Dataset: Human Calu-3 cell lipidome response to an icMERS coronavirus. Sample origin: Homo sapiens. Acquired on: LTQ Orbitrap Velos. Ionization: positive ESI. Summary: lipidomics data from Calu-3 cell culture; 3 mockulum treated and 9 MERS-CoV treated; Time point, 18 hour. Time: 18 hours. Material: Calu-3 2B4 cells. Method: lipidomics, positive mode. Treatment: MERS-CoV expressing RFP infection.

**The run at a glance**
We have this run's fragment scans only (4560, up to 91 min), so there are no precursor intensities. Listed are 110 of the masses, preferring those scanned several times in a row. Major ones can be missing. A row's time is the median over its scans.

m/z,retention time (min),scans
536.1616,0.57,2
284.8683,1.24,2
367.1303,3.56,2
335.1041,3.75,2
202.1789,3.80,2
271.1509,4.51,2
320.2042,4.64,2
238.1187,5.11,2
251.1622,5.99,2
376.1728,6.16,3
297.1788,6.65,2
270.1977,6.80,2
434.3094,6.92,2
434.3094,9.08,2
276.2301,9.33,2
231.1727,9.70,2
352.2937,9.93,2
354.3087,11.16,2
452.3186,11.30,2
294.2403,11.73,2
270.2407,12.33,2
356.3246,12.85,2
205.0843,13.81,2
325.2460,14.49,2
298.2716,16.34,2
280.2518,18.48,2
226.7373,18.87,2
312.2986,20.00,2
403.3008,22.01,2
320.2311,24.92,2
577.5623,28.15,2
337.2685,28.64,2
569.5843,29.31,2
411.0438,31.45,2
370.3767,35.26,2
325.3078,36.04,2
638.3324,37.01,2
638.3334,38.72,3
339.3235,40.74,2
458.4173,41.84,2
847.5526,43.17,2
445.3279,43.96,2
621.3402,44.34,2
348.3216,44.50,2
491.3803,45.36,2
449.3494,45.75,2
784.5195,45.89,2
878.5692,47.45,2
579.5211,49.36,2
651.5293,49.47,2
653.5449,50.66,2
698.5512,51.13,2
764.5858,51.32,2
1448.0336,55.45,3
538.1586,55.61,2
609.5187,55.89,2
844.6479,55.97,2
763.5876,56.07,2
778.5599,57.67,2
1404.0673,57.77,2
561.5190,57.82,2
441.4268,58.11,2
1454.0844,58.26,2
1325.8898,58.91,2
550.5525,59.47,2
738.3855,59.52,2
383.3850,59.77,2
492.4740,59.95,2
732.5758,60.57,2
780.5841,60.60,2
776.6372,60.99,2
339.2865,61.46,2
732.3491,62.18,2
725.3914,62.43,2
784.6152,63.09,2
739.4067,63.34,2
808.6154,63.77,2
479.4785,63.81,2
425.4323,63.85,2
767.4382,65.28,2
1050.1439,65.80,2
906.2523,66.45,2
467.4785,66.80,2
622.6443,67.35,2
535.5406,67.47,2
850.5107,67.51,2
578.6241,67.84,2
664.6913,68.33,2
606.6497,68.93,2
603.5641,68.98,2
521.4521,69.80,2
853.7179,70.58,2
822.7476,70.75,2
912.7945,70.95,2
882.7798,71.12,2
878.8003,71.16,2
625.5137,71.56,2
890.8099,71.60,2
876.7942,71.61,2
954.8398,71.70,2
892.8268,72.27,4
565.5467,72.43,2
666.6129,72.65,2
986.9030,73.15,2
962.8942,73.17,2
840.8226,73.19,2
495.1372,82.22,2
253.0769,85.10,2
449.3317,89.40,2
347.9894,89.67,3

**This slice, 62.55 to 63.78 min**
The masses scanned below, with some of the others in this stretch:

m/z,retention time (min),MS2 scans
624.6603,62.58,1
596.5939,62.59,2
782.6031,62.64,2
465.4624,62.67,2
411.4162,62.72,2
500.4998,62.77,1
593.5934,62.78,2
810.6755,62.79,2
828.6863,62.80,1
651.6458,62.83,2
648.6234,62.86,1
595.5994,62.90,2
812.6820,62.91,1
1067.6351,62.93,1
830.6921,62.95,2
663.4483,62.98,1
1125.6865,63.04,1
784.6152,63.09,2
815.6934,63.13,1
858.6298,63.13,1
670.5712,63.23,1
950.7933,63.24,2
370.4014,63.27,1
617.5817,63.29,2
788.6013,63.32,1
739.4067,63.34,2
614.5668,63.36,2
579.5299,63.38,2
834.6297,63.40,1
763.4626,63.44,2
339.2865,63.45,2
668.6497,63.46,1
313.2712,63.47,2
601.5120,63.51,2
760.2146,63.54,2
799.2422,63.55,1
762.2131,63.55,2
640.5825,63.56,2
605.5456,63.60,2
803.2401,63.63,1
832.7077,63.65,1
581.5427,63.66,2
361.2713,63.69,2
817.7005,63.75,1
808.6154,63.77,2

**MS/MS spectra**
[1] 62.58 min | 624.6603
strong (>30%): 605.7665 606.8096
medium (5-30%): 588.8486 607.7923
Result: Likely inorganic or metal-containing ion. Confidence 0.80.

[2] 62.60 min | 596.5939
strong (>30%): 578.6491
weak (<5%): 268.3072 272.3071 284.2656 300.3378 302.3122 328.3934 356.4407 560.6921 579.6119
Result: Composition C38H78NO3+; not identified further. A better scan would help confirm this. Much of the strong signal is not assigned to this ion.

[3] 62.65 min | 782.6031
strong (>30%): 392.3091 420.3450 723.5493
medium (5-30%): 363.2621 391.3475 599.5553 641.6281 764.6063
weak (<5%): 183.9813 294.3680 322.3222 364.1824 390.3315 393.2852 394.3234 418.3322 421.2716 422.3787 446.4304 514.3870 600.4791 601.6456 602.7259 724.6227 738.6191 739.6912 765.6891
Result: Ion formula probably C45H85NO7P+. A better scan would help confirm this.

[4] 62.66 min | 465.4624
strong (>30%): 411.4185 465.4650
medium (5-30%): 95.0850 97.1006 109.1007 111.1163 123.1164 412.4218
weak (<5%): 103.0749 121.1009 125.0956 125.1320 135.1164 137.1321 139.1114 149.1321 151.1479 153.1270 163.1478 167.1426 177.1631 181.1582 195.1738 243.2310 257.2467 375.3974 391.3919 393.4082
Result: Ion formula probably C31H61O2+. Another ion of the same compound would help confirm this. Confidence 0.62.
Assigned peaks: 465.4650 precursor; 411.4185 C27H55O2+ (loss of C4H6); 393.4082 C27H53O+ (loss of C4H8O); 391.3919 C27H51O+ (loss of C4H10O); 181.1582 C12H21O+; 177.1631 C13H21+; 167.1426 C11H19O+; 163.1478 C12H19+; 153.1270 C10H17O+; 149.1321 C11H17+; 139.1114 C9H15O+; 137.1321 C10H17+; 135.1164 C10H15+; 125.1320 C9H17+; 125.0956 C8H13O+; 123.1164 C9H15+; 111.1163 C8H15+; 109.1007 C8H13+; 103.0749 C5H11O2+; 97.1006 C7H13+; 95.0850 C7H11+

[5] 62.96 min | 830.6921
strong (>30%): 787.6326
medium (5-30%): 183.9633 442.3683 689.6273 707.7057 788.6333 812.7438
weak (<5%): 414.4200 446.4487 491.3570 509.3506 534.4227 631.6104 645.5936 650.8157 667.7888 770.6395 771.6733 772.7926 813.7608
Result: Composition C48H97NO7P+; not identified further. A better scan would help confirm this. Much of the strong signal is not assigned to this ion.

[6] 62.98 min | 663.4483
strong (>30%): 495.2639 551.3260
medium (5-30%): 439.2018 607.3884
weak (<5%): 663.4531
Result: Likely Tris(2,4-di-tert-butylphenyl)phosphate, CC(C)(C)c1ccc(OP(=O)(Oc2ccc(C(C)(C)C)cc2C(C)(C)C)Oc2ccc(C(C)(C)C)cc2C(C)(C)C)c(C(C)(C)C)c1 or a close isomer (C42H63O4P, [M+H]+). Confidence 0.75.
Assigned peaks: 663.4531 precursor; 607.3884 C38H56O4P+ (loss of C4H8); 551.3260 C34H48O4P+ (loss of C8H16); 495.2639 C30H40O4P+ (loss of C12H24); 439.2018 C26H32O4P+
Candidates for C42H63O4P [M+H]+, with the chance of each: Tris(2,4-di-tert-butylphenyl)phosphate, CC(C)(C)c1ccc(OP(=O)(Oc2ccc(C(C)(C)C)cc2C(C)(C)C)Oc2ccc(C(C)(C)C)cc2C(C)(C)C)c(C(C)(C)C)c1: 40%; tris(3,5-ditert-butylphenyl) phosphate, CC(C)(C)c1cc(OP(=O)(Oc2cc(C(C)(C)C)cc(C(C)(C)C)c2)Oc2cc(C(C)(C)C)cc(C(C)(C)C)c2)cc(C(C)(C)C)c1: 4%; something else: 56%

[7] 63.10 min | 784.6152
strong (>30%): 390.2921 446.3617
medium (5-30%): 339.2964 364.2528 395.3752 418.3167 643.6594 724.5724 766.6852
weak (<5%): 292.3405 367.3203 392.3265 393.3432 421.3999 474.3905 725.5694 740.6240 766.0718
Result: A weak lead: PE O-40:3, C45H86NO7P, [M+H]+. Confidence 0.54.
Assigned peaks: 446.3617 C28H48NO3+

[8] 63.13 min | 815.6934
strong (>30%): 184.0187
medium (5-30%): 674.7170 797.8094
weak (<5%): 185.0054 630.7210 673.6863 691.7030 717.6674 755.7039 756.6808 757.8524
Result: Ion formula probably C47H96N2O6P+. A better scan would help confirm this.

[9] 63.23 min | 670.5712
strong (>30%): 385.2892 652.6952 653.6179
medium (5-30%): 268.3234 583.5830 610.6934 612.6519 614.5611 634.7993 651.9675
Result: Likely inorganic or metal-containing ion. Confidence 0.65.

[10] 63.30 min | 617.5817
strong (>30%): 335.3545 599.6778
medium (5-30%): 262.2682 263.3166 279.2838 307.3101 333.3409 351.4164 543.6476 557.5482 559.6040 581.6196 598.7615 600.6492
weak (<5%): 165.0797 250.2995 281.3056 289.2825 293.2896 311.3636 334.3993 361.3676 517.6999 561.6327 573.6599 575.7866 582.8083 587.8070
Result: Ion formula probably C41H77O3+. A better scan would help confirm this.

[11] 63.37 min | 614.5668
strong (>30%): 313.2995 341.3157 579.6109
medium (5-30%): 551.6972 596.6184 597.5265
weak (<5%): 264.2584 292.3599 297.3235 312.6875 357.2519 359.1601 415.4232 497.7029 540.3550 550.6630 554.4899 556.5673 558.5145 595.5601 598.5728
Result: Ion formula probably C37H76NO5+. A better scan would help confirm this.

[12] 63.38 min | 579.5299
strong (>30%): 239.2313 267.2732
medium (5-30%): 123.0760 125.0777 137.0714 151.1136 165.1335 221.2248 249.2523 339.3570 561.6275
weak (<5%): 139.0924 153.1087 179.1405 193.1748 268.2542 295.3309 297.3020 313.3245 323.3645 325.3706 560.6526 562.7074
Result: Composition C37H71O4+; not identified further. A better scan would help confirm this.

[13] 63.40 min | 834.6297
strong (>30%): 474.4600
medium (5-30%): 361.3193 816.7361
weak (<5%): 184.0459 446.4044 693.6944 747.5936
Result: Composition C49H89NO7P+; not identified further. A better scan would help confirm this.

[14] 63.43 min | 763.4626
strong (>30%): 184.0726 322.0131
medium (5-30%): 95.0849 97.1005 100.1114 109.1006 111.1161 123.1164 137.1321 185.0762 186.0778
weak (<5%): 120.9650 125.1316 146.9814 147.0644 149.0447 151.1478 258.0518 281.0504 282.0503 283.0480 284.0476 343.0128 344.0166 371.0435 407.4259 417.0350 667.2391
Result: By mass alone: 137.1321 C10H17+, 123.1164 C9H15+, 111.1161 C8H15+, 109.1006 C8H13+, 100.1114 C6H14N+, 97.1005 C7H13+, 95.0849 C7H11+.

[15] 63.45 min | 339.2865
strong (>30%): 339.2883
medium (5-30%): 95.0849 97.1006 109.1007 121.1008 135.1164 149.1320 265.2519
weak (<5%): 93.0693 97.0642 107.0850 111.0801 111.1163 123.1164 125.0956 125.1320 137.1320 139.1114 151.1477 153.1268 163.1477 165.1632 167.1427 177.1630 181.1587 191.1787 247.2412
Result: Likely formula C21H40O4 ([M+H-H2O]+, ion C21H39O3+). Confidence 0.84.
Assigned peaks: 339.2883 precursor; 265.2519 C18H33O+ (loss of C3H6O2); 247.2412 C18H31+ (loss of C3H8O3); 191.1787 C14H23+ (loss of C7H16O3); 181.1587 C12H21O+ (loss of C9H18O2); 177.1630 C13H21+ (loss of C8H18O3); 167.1427 C11H19O+ (loss of C10H20O2); 165.1632 C12H21+ (loss of C9H18O3); 163.1477 C12H19+ (loss of C9H20O3); 153.1268 C10H17O+ (loss of C11H22O2); 151.1477 C11H19+ (loss of C10H20O3); 149.1320 C11H17+ (loss of C10H22O3); 139.1114 C9H15O+; 137.1320 C10H17+; 135.1164 C10H15+; 125.1320 C9H17+; 125.0956 C8H13O+; 123.1164 C9H15+; 121.1008 C9H13+; 111.1163 C8H15+; 111.0801 C7H11O+; 109.1007 C8H13+; 107.0850 C8H11+; 97.1006 C7H13+; 97.0642 C6H9O+; 95.0849 C7H11+; 93.0693 C7H9+

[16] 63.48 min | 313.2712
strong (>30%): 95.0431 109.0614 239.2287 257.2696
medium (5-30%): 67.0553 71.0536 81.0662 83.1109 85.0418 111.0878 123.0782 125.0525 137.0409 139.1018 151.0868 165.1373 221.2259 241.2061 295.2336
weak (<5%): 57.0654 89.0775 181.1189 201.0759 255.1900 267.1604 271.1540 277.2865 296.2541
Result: Ion formula probably C19H37O3+. A better scan would help confirm this. Much of the strong signal is not assigned to this ion.

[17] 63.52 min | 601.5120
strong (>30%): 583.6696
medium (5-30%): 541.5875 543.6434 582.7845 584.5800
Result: Likely inorganic or metal-containing ion. Confidence 0.65.

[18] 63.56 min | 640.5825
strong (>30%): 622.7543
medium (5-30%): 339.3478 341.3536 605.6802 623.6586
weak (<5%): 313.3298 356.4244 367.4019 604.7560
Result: Ion formula probably C39H78NO5+. A better scan would help confirm this. Much of the strong signal is not assigned to this ion.

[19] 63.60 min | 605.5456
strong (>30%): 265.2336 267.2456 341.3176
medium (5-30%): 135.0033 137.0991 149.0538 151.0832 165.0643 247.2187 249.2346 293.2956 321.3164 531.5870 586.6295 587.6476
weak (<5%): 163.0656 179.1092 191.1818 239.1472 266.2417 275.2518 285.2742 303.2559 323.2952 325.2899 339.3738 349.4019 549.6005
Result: Composition C39H73O4+; not identified further. A better scan would help confirm this.

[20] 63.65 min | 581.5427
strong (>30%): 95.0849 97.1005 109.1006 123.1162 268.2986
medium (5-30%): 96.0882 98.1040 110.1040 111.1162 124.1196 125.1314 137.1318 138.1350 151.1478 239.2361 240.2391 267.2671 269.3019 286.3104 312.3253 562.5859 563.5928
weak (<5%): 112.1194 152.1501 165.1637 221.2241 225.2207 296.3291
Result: Ion formula probably C37H73O4+. Confidence 0.52.
Assigned peaks: 267.2671 C18H35O+; 239.2361 C16H31O+; 165.1637 C12H21+; 151.1478 C11H19+; 137.1318 C10H17+; 125.1314 C9H17+; 123.1162 C9H15+; 111.1162 C8H15+; 109.1006 C8H13+; 97.1005 C7H13+; 95.0849 C7H11+

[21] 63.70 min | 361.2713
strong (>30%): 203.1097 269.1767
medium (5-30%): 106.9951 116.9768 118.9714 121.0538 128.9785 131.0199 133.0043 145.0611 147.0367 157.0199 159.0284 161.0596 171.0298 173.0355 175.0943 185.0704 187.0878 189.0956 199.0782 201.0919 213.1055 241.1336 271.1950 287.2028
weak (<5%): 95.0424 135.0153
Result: Ion formula probably C23H37O3+. Much of the strong signal is not assigned to this ion.

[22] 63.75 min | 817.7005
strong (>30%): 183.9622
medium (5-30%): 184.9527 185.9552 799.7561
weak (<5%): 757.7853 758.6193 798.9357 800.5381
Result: Ion formula probably C47H96N2O6P+. What was isolated is the M+2 isotope of that ion.

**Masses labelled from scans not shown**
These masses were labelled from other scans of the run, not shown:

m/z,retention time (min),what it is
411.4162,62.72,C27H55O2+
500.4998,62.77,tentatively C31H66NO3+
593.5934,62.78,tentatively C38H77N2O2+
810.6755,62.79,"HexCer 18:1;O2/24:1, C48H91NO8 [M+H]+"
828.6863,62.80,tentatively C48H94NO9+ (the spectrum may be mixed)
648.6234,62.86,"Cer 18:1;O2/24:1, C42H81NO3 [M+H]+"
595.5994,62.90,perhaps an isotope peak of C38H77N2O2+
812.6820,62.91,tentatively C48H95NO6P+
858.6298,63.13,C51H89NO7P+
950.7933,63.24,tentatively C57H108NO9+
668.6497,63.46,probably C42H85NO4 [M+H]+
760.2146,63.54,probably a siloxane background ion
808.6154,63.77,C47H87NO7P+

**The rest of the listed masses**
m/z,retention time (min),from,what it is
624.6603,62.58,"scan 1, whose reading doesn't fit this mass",unknown
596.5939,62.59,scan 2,probably C38H78NO3+ (the spectrum may be mixed)
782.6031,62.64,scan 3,tentatively C45H85NO7P+
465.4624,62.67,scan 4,tentatively C31H61O2+
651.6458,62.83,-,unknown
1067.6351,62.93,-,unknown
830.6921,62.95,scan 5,probably C48H97NO7P+ (the spectrum may be mixed)
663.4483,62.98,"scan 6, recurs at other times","likely Tris(2,4-di-tert-butylphenyl)phosphate or an isomer, C42H63O4P [M+H]+, usually a lab contaminant (perhaps background, or a peak's tail)"
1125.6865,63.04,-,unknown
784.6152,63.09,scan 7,"tentatively PE O-40:3, C45H86NO7P [M+H]+"
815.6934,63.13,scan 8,tentatively C47H96N2O6P+
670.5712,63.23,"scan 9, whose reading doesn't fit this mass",unknown
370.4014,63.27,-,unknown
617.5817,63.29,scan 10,tentatively C41H77O3+
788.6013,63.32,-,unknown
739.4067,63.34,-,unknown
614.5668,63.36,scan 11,tentatively C37H76NO5+
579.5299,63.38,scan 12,probably C37H71O4+
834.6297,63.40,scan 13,probably C49H89NO7P+
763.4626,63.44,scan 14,unknown
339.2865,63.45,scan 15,probably C21H40O4 [M+H-H2O]+
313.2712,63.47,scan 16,tentatively C19H37O3+ (the spectrum may be mixed)
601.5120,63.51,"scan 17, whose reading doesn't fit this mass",unknown
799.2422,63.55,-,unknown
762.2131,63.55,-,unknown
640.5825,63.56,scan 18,tentatively C39H78NO5+ (the spectrum may be mixed)
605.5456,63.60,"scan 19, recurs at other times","probably C39H73O4+ (perhaps background, or a peak's tail)"
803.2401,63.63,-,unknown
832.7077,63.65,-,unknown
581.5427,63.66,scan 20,tentatively C37H73O4+
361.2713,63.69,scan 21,tentatively C23H37O3+ (the spectrum may be mixed)
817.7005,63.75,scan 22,perhaps an isotope peak of C47H96N2O6P+